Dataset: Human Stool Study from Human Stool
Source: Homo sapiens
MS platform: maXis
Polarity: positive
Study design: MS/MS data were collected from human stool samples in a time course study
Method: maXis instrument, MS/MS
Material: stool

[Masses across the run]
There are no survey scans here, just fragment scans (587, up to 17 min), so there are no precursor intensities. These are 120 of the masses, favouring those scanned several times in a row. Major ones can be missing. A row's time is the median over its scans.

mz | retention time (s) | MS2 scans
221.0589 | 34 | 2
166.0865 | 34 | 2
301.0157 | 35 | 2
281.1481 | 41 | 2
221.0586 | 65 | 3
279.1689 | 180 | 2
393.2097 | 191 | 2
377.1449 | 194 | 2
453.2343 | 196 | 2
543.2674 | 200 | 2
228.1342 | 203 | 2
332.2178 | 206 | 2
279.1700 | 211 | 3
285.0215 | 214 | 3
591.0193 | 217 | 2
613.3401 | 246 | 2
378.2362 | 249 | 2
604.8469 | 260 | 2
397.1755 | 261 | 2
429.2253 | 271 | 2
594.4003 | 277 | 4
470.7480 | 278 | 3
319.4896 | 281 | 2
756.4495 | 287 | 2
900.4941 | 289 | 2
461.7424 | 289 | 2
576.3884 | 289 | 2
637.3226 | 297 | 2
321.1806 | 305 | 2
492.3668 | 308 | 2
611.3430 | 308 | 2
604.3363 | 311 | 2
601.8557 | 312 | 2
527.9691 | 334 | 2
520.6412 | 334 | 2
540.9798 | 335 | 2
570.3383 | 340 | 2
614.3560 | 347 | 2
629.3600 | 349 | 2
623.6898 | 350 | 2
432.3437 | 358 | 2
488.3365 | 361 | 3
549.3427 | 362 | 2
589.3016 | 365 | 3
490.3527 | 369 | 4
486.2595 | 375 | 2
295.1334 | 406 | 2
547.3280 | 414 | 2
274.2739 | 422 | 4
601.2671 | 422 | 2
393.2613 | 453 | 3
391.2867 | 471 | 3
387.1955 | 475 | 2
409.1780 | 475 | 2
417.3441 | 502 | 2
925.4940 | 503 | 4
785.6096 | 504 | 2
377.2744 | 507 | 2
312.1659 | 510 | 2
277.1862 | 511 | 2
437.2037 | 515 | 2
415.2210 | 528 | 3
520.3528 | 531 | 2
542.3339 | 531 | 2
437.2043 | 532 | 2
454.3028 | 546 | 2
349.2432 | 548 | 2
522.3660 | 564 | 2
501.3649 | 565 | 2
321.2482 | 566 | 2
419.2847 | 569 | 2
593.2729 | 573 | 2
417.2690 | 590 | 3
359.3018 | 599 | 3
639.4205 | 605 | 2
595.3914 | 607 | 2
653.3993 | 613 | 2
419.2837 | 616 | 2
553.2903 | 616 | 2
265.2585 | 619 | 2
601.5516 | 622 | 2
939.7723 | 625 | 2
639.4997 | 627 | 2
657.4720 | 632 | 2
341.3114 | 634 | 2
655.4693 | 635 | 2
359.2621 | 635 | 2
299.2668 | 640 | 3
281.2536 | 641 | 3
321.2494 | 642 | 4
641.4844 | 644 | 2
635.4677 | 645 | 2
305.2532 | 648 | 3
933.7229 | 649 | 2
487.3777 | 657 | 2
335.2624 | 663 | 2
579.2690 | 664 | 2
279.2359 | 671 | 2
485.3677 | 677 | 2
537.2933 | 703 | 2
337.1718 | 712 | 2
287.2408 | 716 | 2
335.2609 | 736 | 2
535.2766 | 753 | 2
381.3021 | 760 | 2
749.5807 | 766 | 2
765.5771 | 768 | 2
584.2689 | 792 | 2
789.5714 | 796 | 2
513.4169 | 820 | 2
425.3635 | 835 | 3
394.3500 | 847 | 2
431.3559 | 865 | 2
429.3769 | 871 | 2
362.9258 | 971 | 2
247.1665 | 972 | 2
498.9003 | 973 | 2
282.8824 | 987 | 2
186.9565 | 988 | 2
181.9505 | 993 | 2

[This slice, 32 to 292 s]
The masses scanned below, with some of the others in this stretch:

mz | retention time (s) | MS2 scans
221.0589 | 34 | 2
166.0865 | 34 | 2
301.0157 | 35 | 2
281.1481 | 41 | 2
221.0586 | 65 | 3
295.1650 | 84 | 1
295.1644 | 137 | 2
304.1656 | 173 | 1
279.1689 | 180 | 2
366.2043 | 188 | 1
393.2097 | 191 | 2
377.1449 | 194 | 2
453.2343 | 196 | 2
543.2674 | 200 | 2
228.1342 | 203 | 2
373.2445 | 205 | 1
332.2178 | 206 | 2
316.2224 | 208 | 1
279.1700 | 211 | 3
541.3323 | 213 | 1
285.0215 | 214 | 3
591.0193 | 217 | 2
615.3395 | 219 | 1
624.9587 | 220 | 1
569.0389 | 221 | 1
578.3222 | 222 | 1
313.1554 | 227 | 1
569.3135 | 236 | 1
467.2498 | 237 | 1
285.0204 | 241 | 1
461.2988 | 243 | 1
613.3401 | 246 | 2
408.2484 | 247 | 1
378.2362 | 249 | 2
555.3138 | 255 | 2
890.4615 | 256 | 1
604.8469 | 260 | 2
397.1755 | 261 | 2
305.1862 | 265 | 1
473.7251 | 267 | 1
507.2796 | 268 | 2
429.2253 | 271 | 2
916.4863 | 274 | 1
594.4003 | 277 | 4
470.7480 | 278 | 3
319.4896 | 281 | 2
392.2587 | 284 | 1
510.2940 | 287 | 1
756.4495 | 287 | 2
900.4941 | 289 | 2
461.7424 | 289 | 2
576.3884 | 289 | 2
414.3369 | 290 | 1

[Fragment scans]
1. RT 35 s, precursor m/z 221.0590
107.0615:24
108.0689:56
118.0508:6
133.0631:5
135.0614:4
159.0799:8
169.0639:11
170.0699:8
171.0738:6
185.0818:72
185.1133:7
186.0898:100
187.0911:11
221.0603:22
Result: Ion C10H10ClN4+, likely [M+H]+ of C10H9ClN4; structure open. This scan alone may not settle the call. (p = 0.91).
Structure candidates for C10H9ClN4 [M+H]+, most likely first:
- 4-N-(6-chloropyridazin-3-yl)benzene-1,4-diamine, Nc1ccc(Nc2ccc(Cl)nn2)cc1 (0.26)
- 4-N-(5-chloropyrimidin-2-yl)benzene-1,4-diamine, Nc1ccc(Nc2ncc(Cl)cn2)cc1 (0.04)
- Nc1ccc(Nc2nccc(Cl)n2)cc1 (in silico) (0.03)
- other (0.67)
Fragment ions:
- m/z 107.0615 C6H7N2+
- m/z 170.0699 C10H8N3+
- m/z 185.0818 C10H9N4+
- m/z 221.0603 C10H10ClN4+ (precursor)

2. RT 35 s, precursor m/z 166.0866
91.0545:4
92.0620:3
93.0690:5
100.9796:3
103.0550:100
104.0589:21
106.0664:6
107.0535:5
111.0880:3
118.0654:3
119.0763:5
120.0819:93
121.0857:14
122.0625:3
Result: [M+H]+ of C9H11NO2; a weak lead is Phenylalanine, NC(Cc1ccccc1)C(=O)O or something close to it. (p = 0.52).
Structure candidates for C9H11NO2 [M+H]+, most likely first:
- Phenylalanine, NC(Cc1ccccc1)C(=O)O (0.35)
- other (0.65)
Fragment ions:
- m/z 93.0690 C7H9+
- m/z 103.0550 C8H7+
- m/z 106.0664 C7H8N+
- m/z 120.0819 C8H10N+

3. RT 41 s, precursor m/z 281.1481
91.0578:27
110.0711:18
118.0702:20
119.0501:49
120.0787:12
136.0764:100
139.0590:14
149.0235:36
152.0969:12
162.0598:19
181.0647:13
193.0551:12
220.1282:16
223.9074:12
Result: Ion C14H21N2O4+, likely [M+H]+ of C14H20N2O4; structure open. (p = 0.86). Class: Carboxylic acids and derivatives. This scan alone may not settle the call.
Structure candidates for C14H20N2O4 [M+H]+, most likely first:
- Tyrosyl-Valine, CC(C)C(NC(=O)C(N)Cc1ccc(O)cc1)C(=O)O (0.28)
- 2-(5-aminopentanoylamino)-3-(4-hydroxyphenyl)propanoic acid, NCCCCC(=O)NC(Cc1ccc(O)cc1)C(=O)O (0.09)
- Val-Tyr, CC(C)C(N)C(=O)NC(Cc1ccc(O)cc1)C(=O)O (0.06)
- other (0.57)
Fragment ions:
- m/z 119.0501 C8H7O+
- m/z 136.0764 C8H10NO+
- m/z 149.0235 C8H5O3+
- m/z 181.0647 C13H9O+

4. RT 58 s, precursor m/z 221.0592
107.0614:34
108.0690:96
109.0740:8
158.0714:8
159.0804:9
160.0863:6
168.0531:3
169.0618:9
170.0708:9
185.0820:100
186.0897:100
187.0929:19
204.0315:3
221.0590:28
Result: Ion C10H10ClN4+, likely [M+H]+ of C10H9ClN4; structure open. This scan alone may not settle the call. (p = 0.91).
Structure candidates for C10H9ClN4 [M+H]+, most likely first:
- 4-N-(6-chloropyridazin-3-yl)benzene-1,4-diamine, Nc1ccc(Nc2ccc(Cl)nn2)cc1 (0.26)
- 4-N-(5-chloropyrimidin-2-yl)benzene-1,4-diamine, Nc1ccc(Nc2ncc(Cl)cn2)cc1 (0.04)
- Nc1ccc(Nc2nccc(Cl)n2)cc1 (in silico) (0.03)
- other (0.67)
Fragment ions:
- m/z 107.0614 C6H7N2+
- m/z 158.0714 C9H8N3+
- m/z 160.0863 C9H10N3+
- m/z 170.0708 C10H8N3+
- m/z 185.0820 C10H9N4+
- m/z 221.0590 C10H10ClN4+ (precursor)

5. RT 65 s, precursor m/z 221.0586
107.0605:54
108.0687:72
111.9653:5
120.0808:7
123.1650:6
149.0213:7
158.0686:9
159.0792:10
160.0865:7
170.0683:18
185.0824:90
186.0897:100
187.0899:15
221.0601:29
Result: Ion C10H10ClN4+, likely [M+H]+ of C10H9ClN4; structure open. (p = 0.78).
Structure candidates for C10H9ClN4 [M+H]+, most likely first:
- 4-N-(6-chloropyridazin-3-yl)benzene-1,4-diamine, Nc1ccc(Nc2ccc(Cl)nn2)cc1 (0.22)
- other (0.78)
Fragment ions:
- m/z 107.0605 C6H7N2+
- m/z 120.0808 C8H10N+
- m/z 160.0865 C9H10N3+
- m/z 185.0824 C10H9N4+
- m/z 221.0601 C10H10ClN4+ (precursor)

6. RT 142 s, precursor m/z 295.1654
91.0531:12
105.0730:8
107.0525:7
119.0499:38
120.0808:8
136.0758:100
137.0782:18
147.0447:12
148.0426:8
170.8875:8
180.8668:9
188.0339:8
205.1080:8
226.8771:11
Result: Ion C15H23N2O4+, likely [M+H]+ of C15H22N2O4; structure open. (p = 0.89). Class: Carboxylic acids and derivatives.
Fragment ions:
- m/z 91.0531 C7H7+
- m/z 119.0499 C8H7O+
- m/z 120.0808 C8H10N+
- m/z 136.0758 C8H10NO+
- m/z 147.0447 C9H7O2+

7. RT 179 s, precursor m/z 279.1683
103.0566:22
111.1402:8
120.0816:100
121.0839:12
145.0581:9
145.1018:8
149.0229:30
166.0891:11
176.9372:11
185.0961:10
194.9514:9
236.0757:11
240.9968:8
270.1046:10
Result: Ion C15H23N2O3+, likely [M+H]+ of C15H22N2O3; structure open. (p = 0.71). Class: Carboxylic acids and derivatives.
Fragment ions:
- m/z 120.0816 C8H10N+
- m/z 145.1018 C11H13+
- m/z 149.0229 C8H5O3+
- m/z 185.0961 C13H13O+

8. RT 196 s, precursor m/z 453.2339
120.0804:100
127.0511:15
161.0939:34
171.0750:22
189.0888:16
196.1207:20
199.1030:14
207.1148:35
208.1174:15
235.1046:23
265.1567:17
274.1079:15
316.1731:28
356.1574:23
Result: Ion C21H33N4O7+, likely [M+H]+ of C21H32N4O7; structure open. (p = 0.92). Class: Polypeptides. This scan alone may not settle the call.
Structure candidates for C21H32N4O7 [M+H]+, most likely first:
- CC(C)C(NC(=O)C(Cc1ccccc1)NC(=O)C(CO)NC(=O)C(N)C(C)O)C(=O)O (in silico) (0.19)
- other (0.81)
Fragment ions:
- m/z 120.0804 C8H10N+
- m/z 127.0511 C5H7N2O2+
- m/z 161.0939 C6H13N2O3+
- m/z 171.0750 C7H11N2O3+
- m/z 189.0888 C7H13N2O4+
- m/z 199.1030 C4H15N4O5+
- m/z 235.1046 C7H15N4O5+
- m/z 274.1079 C15H16NO4+
- m/z 316.1731 C15H26NO6+

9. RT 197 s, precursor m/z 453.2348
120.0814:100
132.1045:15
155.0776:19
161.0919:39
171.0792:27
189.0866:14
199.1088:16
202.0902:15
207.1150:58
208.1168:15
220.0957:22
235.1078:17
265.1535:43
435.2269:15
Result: Ion C21H33N4O7+, likely [M+H]+ of C21H32N4O7; structure open. (p = 0.91). Class: Polypeptides. This scan alone may not settle the call.
Structure candidates for C21H32N4O7 [M+H]+, most likely first:
- CC(C)C(NC(=O)C(Cc1ccccc1)NC(=O)C(CO)NC(=O)C(N)C(C)O)C(=O)O (in silico) (0.19)
- other (0.81)
Fragment ions:
- m/z 120.0814 C8H10N+
- m/z 161.0919 C6H13N2O3+
- m/z 189.0866 C7H13N2O4+
- m/z 199.1088 C9H15N2O3+
- m/z 220.0957 C12H14NO3+
- m/z 235.1078 C12H15N2O3+
- m/z 435.2269 C21H31N4O6+

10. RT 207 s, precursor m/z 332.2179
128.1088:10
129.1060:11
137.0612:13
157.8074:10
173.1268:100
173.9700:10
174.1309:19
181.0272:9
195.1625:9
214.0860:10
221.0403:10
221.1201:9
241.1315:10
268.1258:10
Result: Ion C15H30N3O5+, likely [M+H]+ of C15H29N3O5; structure open. This scan alone may not settle the call. (p = 0.92).
Fragment ions:
- m/z 128.1088 C7H14NO+
- m/z 137.0612 C8H9O2+
- m/z 173.1268 C8H17N2O2+

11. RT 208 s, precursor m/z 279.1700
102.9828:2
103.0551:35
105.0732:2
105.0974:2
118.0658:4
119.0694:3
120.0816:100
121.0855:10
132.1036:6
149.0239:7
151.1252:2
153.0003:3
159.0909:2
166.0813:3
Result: [M+H]+ of C15H22N2O3; a weak lead is 2-[[(2S)-2-amino-3-phenylpropanoyl]amino]hexanoic acid, CCCCC(NC(=O)C(N)Cc1ccccc1)C(=O)O or something close to it. (p = 0.52). Class: Carboxylic acids and derivatives.
Fragment ions:
- m/z 103.0551 C8H7+
- m/z 120.0816 C8H10N+
- m/z 132.1036 C6H14NO2+
- m/z 149.0239 C8H5O3+

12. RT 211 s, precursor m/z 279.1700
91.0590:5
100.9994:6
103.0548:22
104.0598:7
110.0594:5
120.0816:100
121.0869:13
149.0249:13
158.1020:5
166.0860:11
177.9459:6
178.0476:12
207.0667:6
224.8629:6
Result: Ion C15H23N2O3+, likely [M+H]+ of C15H22N2O3; structure open. (p = 0.93). Class: Carboxylic acids and derivatives.
Structure candidates for C15H22N2O3 [M+H]+, most likely first:
- 2-(pentylcarbamoylamino)-3-phenylpropanoic acid, CCCCCNC(=O)NC(Cc1ccccc1)C(=O)O (0.06)
- 2-(6-aminohexanoylamino)-3-phenylpropanoic acid, NCCCCCC(=O)NC(Cc1ccccc1)C(=O)O (in silico) (0.04)
- other (0.90)
Fragment ions:
- m/z 100.9994 C2HN2O3+
- m/z 103.0548 C8H7+
- m/z 110.0594 C6H8NO+
- m/z 120.0816 C8H10N+
- m/z 149.0249 C8H5O3+
- m/z 166.0860 C9H12NO2+

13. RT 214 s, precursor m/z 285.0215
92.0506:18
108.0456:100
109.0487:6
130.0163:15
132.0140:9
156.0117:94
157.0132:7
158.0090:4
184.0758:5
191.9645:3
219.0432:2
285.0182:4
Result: [M+H]+ of C10H9ClN4O2S, probably Sulfachloropyridazine, Nc1ccc(S(=O)(=O)Nc2ccc(Cl)nn2)cc1. (p = 0.83). Class: Benzene and substituted derivatives.
Structure candidates for C10H9ClN4O2S [M+H]+, most likely first:
- Sulfachloropyridazine, Nc1ccc(S(=O)(=O)Nc2ccc(Cl)nn2)cc1 (0.83)
- Sulfaclozine, Nc1ccc(S(=O)(=O)Nc2cncc(Cl)n2)cc1 (0.06)
- other (0.11)
Fragment ions:
- m/z 92.0506 C6H6N+ (*c1ccc(N)cc1)
- m/z 108.0456 C6H6NO+
- m/z 130.0163 C4H5ClN3+ (*Nc1ccc(Cl)nn1)
- m/z 156.0117 C6H6NO2S+ (*S(=O)(=O)c1ccc(N)cc1)
- m/z 285.0182 C10H10ClN4O2S+ (precursor)

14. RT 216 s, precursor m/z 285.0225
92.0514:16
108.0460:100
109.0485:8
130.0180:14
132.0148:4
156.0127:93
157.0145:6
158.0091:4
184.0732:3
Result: [M+H]+ of C10H9ClN4O2S, probably Sulfachloropyridazine, Nc1ccc(S(=O)(=O)Nc2ccc(Cl)nn2)cc1.

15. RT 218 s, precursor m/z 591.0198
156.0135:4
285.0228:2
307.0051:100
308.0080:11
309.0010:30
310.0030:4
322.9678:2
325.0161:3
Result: Comes out with scan 13, and together they fit one molecule, C10H9ClN4O2S, as [M+H]+ there and [2M+Na]+ here. The ion is then C20H18Cl2N8NaO4S2+.

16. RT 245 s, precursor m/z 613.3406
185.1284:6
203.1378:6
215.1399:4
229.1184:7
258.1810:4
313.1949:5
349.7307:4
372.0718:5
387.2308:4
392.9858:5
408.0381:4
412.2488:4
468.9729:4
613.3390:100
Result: Ion formula C26H54NaO14+; adduct and structure open. This ion alone may not settle the call.

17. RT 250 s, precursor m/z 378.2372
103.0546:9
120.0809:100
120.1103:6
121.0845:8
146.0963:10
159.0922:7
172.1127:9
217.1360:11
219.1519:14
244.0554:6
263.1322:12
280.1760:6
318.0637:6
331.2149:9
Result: Ion C20H32N3O4+, likely [M+H]+ of C20H31N3O4; structure open. (p = 0.78).
Structure candidates for C20H31N3O4 [M+H]+, most likely first:
- Phe-Val-Ile, CCC(C)C(NC(=O)C(NC(=O)C(N)Cc1ccccc1)C(C)C)C(=O)O (0.25)
- Phe-Val-Leu, CC(C)CC(NC(=O)C(NC(=O)C(N)Cc1ccccc1)C(C)C)C(=O)O (0.08)
- Phe-Ile-Val, CCC(C)C(NC(=O)C(N)Cc1ccccc1)C(=O)NC(C(=O)O)C(C)C (0.07)
- other (0.60)
Fragment ions:
- m/z 103.0546 C8H7+
- m/z 120.0809 C8H10N+
- m/z 146.0963 C10H12N+
- m/z 159.0922 C10H11N2+
- m/z 172.1127 C12H14N+
- m/z 217.1360 C13H17N2O+
- m/z 219.1519 C13H19N2O+

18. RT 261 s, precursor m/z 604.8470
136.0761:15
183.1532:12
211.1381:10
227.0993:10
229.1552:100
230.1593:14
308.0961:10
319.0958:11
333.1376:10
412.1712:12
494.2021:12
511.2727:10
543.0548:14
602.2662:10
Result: Formula: undetermined. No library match.

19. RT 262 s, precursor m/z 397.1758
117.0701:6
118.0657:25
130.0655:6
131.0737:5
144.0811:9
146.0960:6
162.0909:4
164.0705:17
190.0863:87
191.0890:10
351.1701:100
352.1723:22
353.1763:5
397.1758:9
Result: Level 2: Benazeprilat | C22H24N2O5 | [M+H]+ | O=C(O)CN1C(=O)C(NC(CCc2ccccc2)C(=O)O)CCc2ccccc21. Compound class: Carboxylic acids and derivatives.
Fragment ions:
- m/z 117.0701 C9H9+
- m/z 118.0657 C8H8N+
- m/z 130.0655 C9H8N+
- m/z 144.0811 C10H10N+
- m/z 146.0960 C10H12N+
- m/z 162.0909 C10H12NO+
- m/z 164.0705 C9H10NO2+
- m/z 190.0863 C11H12NO2+
- m/z 351.1701 C21H23N2O3+
- m/z 397.1758 C22H25N2O5+ (precursor)

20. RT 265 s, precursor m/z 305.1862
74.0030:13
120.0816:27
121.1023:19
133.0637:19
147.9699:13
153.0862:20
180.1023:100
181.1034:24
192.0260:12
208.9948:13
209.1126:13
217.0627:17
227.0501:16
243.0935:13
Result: Ion formula probably C17H25N2O3+. This scan alone may not settle the call. Some main peaks are unassigned, so the spectrum may be mixed.

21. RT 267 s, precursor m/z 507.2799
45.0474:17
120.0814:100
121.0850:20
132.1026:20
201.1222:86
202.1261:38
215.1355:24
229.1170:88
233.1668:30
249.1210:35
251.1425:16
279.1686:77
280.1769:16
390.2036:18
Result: Ion C25H39N4O7+, likely [M+H]+ of C25H38N4O7; structure open. This scan alone may not settle the call. (p = 0.89).
Structure candidates for C25H38N4O7 [M+H]+, most likely first:
- CCC(C)C(NC(=O)C(Cc1ccccc1)NC(=O)C(CCC(=O)O)NC(=O)C(N)C(C)C)C(=O)O (in silico) (0.05)
- CC(C)CC(NC(=O)C(Cc1ccccc1)NC(=O)C(CCC(=O)O)NC(=O)C(N)C(C)C)C(=O)O (in silico) (0.04)
- CC(C)CC(NC(=O)C(NC(=O)C(N)CCC(=O)O)C(C)C)C(=O)NC(Cc1ccccc1)C(=O)O (0.03)
- other (0.88)
Fragment ions:
- m/z 120.0814 C8H10N+
- m/z 132.1026 C6H14NO2+
- m/z 201.1222 C9H17N2O3+
- m/z 233.1668 C14H21N2O+
- m/z 251.1425 C18H19O+
- m/z 280.1769 C12H26NO6+
- m/z 390.2036 C20H28N3O5+

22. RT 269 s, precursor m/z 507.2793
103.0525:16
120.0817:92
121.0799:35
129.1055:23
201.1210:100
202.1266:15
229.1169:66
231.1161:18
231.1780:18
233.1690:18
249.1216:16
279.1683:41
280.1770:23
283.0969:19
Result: Ion formula probably C25H39N4O7+. This scan alone may not settle the call. (p = 0.81).
Structure candidates for C25H38N4O7 [M+H]+, most likely first:
- CC(C)CC(NC(=O)C(NC(=O)C(N)CCC(=O)O)C(C)C)C(=O)NC(Cc1ccccc1)C(=O)O (0.25)
- CC(C)CC(NC(=O)C(Cc1ccccc1)NC(=O)C(NC(=O)C(N)CCC(=O)O)C(C)C)C(=O)O (in silico) (0.03)
- other (0.72)
Fragment ions:
- m/z 103.0525 C8H7+
- m/z 120.0817 C8H10N+
- m/z 201.1210 C9H17N2O3+
- m/z 231.1161 C18H15+
- m/z 280.1770 C12H26NO6+

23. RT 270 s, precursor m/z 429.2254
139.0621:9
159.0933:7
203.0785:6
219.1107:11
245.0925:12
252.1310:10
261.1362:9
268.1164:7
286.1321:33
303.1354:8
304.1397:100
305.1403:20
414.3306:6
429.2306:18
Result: Ion formula probably C21H29N6O4+. (p = 0.81).
Fragment ions:
- m/z 139.0621 C5H7N4O+
- m/z 159.0933 C10H11N2+
- m/z 203.0785 C6H11N4O4+
- m/z 245.0925 C13H13N2O3+
- m/z 303.1354 C16H19N2O4+
- m/z 304.1397 C14H18N5O3+

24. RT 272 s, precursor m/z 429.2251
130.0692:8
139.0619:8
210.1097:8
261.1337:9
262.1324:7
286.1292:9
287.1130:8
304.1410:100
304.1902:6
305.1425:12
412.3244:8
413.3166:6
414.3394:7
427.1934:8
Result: Ion formula probably C21H29N6O4+. This scan alone may not settle the call. (p = 0.79).
Fragment ions:
- m/z 139.0619 C5H7N4O+
- m/z 286.1292 C14H16N5O2+
- m/z 287.1130 C14H15N4O3+
- m/z 304.1902 C18H26NO3+

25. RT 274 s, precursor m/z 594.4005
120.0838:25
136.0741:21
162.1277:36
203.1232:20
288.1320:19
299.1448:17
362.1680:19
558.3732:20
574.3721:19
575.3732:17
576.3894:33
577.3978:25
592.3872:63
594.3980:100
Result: Ion formula probably C33H56NO8+. This scan alone may not settle the call.

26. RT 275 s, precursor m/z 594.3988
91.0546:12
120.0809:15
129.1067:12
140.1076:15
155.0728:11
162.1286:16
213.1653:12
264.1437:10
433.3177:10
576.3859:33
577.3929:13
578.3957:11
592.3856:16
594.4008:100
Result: Ion C33H56NO8+, likely [M+H]+ of C33H55NO8; structure open. (p = 0.86). Class: Steroids and steroid derivatives. This scan alone may not settle the call.
Fragment ions:
- m/z 91.0546 C7H7+
- m/z 120.0809 C8H10N+
- m/z 140.1076 C8H14NO+
- m/z 162.1286 C11H16N+
- m/z 213.1653 C16H21+
- m/z 264.1437 C11H22NO6+
- m/z 433.3177 C23H45O7+
- m/z 576.3859 C33H54NO7+
- m/z 594.4008 C33H56NO8+ (precursor)

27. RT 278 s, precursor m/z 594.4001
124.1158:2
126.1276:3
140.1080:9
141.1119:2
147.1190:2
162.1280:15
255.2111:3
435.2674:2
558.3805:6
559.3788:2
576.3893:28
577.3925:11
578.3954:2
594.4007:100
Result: Ion C33H56NO8+, likely [M+H]+ of C33H55NO8; structure open. (p = 0.89). Class: Steroids and steroid derivatives.
Fragment ions:
- m/z 126.1276 C8H16N+
- m/z 140.1080 C8H14NO+
- m/z 162.1280 C11H16N+
- m/z 255.2111 C19H27+
- m/z 558.3805 C33H52NO6+
- m/z 576.3893 C33H54NO7+
- m/z 594.4007 C33H56NO8+ (precursor)

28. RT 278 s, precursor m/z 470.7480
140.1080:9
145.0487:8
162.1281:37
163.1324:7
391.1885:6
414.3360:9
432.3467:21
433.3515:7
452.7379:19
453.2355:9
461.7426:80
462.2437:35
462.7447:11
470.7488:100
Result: Precursor loses H2O to 452.7379. Formula: undetermined. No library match.

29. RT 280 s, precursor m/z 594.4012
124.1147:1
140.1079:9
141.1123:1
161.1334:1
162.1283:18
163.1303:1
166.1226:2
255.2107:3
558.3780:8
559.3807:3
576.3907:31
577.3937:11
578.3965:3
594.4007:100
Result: Ion C33H56NO8+, likely [M+H]+ of C33H55NO8; structure open. (p = 0.91). Class: Steroids and steroid derivatives.
Fragment ions:
- m/z 140.1079 C8H14NO+
- m/z 161.1334 C12H17+
- m/z 162.1283 C11H16N+
- m/z 166.1226 C10H16NO+
- m/z 255.2107 C19H27+
- m/z 558.3780 C33H52NO6+
- m/z 576.3907 C33H54NO7+
- m/z 594.4007 C33H56NO8+ (precursor)

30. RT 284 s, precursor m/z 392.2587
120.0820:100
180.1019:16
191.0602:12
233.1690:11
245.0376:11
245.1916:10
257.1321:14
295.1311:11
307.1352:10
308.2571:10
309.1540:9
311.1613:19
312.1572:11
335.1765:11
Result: Ion formula probably C26H34NO2+. (p = 0.66).
Fragment ions:
- m/z 120.0820 C8H10N+
- m/z 180.1019 C10H14NO2+
- m/z 245.1916 C17H25O+

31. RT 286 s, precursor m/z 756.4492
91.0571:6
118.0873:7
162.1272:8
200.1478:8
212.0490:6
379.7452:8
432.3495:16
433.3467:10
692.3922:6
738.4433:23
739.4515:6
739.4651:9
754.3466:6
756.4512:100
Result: Precursor loses H2O to 738.4433, C12H20O10 to 432.3495. Small ions: 118.0873 C5H12NO2+. Formula: undetermined. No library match.

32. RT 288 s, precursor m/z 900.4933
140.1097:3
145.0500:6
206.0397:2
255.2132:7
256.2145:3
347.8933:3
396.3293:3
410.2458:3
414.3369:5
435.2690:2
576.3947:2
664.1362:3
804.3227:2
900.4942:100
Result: Ion formula probably C45H74NO17+.

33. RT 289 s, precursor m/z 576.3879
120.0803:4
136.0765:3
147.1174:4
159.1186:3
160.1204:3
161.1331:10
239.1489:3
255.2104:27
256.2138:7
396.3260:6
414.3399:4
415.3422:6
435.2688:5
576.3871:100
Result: Ion formula probably C33H54NO7+. (p = 0.55).
Fragment ions:
- m/z 120.0803 C8H10N+
- m/z 136.0765 C8H10NO+
- m/z 147.1174 C11H15+
- m/z 159.1186 C12H15+
- m/z 161.1331 C12H17+
- m/z 239.1489 C10H23O6+
- m/z 255.2104 C19H27+
- m/z 396.3260 C27H42NO+
- m/z 414.3399 C27H44NO2+
- m/z 415.3422 C24H47O5+
- m/z 576.3871 C33H54NO7+ (precursor)

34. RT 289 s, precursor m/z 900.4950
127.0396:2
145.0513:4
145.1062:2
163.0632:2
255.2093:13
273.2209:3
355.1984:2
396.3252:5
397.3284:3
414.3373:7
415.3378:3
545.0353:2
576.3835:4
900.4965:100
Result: Ion C45H74NO17+, likely [M+H]+ of C45H73NO17; structure open. (p = 0.71).
Structure candidates for C45H73NO17 [M+H]+, most likely first:
- CC1CC(O)C2C(C)C3C(CC4C5CC=C6CC(OC7OC(CO)C(OC8OC(CO)C(O)C(O)C8OC8OC(CO)C(O)C(O)C8O)C(O)C7O)CCC6(C)C5CCC43C)N2C1 (0.19)
- CC1CCC2(NC1)OC1CC3C4CC=C5CC(OC6OC(CO)C(O)C(OC7OC(CO)C(O)C(O)C7O)C6OC6OC(C)C(O)C(O)C6(O)O)CCC5(C)C4CCC3(C)C1C2C (0.03)
- other (0.78)
Fragment ions:
- m/z 127.0396 C6H7O3+
- m/z 145.0513 C6H9O4+
- m/z 255.2093 C19H27+
- m/z 273.2209 C19H29O+
- m/z 355.1984 C15H31O9+
- m/z 396.3252 C27H42NO+
- m/z 397.3284 C24H45O4+
- m/z 414.3373 C27H44NO2+
- m/z 576.3835 C33H54NO7+
- m/z 900.4965 C45H74NO17+ (precursor)

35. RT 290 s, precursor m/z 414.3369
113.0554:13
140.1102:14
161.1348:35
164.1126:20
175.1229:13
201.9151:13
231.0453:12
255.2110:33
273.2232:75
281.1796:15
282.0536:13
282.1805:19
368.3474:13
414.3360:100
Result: Ion formula probably C27H44NO2+. Some main peaks are unassigned, so the spectrum may be mixed.

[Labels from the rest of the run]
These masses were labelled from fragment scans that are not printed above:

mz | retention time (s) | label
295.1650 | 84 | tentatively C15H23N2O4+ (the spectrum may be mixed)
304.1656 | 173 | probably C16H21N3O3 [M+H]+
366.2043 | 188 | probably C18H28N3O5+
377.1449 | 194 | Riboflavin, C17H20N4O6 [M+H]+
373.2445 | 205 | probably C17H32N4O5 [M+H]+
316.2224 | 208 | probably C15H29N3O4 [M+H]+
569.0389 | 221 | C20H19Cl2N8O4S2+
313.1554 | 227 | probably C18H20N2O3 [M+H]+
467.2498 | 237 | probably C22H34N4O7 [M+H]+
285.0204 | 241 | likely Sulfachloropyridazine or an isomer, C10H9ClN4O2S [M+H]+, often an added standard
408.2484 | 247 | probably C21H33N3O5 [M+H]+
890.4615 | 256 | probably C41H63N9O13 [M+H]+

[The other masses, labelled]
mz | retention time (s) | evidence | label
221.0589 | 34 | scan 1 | probably C10H9ClN4 [M+H]+
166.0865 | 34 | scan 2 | tentatively Phenylalanine or an isomer, C9H11NO2 [M+H]+
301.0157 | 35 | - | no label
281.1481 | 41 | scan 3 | probably C14H20N2O4 [M+H]+
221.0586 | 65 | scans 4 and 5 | probably C10H9ClN4 [M+H]+
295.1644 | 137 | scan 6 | probably C15H22N2O4 [M+H]+
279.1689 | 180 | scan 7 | probably C15H22N2O3 [M+H]+
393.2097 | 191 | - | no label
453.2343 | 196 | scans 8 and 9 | probably C21H32N4O7 [M+H]+
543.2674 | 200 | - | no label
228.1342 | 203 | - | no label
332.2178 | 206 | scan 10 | probably C15H29N3O5 [M+H]+
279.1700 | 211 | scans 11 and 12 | tentatively 2-[[(2S)-2-amino-3-phenylpropanoyl]amino]hexanoic acid or an isomer, C15H22N2O3 [M+H]+
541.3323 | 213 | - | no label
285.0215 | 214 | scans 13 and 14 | likely Sulfachloropyridazine, C10H9ClN4O2S [M+H]+, often an added standard
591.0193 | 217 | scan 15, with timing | probably [2M+Na]+ of the molecule that gives 285.0215 (likely Sulfachloropyridazine), often an added standard
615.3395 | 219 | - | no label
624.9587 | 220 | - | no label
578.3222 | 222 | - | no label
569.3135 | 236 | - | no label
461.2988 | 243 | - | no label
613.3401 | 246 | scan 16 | probably C26H54NaO14+
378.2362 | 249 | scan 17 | probably C20H31N3O4 [M+H]+
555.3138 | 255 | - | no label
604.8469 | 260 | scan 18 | no label
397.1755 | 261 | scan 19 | putatively Benazeprilat, C22H24N2O5 [M+H]+
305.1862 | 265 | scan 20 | tentatively C17H25N2O3+ (the spectrum may be mixed)
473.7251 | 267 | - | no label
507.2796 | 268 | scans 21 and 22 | probably C25H38N4O7 [M+H]+
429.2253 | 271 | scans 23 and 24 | tentatively C21H29N6O4+
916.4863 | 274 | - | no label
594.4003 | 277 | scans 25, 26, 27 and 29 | probably C33H55NO8 [M+H]+
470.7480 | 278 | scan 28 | no label
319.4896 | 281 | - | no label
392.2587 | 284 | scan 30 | tentatively C26H34NO2+
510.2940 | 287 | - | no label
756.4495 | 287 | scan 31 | no label
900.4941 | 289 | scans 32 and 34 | probably C45H73NO17 [M+H]+
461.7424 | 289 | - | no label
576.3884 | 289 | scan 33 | tentatively C33H54NO7+
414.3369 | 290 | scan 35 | tentatively C27H44NO2+ (the spectrum may be mixed)

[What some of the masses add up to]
- At 214 s, 2 masses probably come from one molecule, likely Sulfachloropyridazine (C10H9ClN4O2S), often an added standard: 285.0215 [M+H]+ and 591.0193 [2M+Na]+.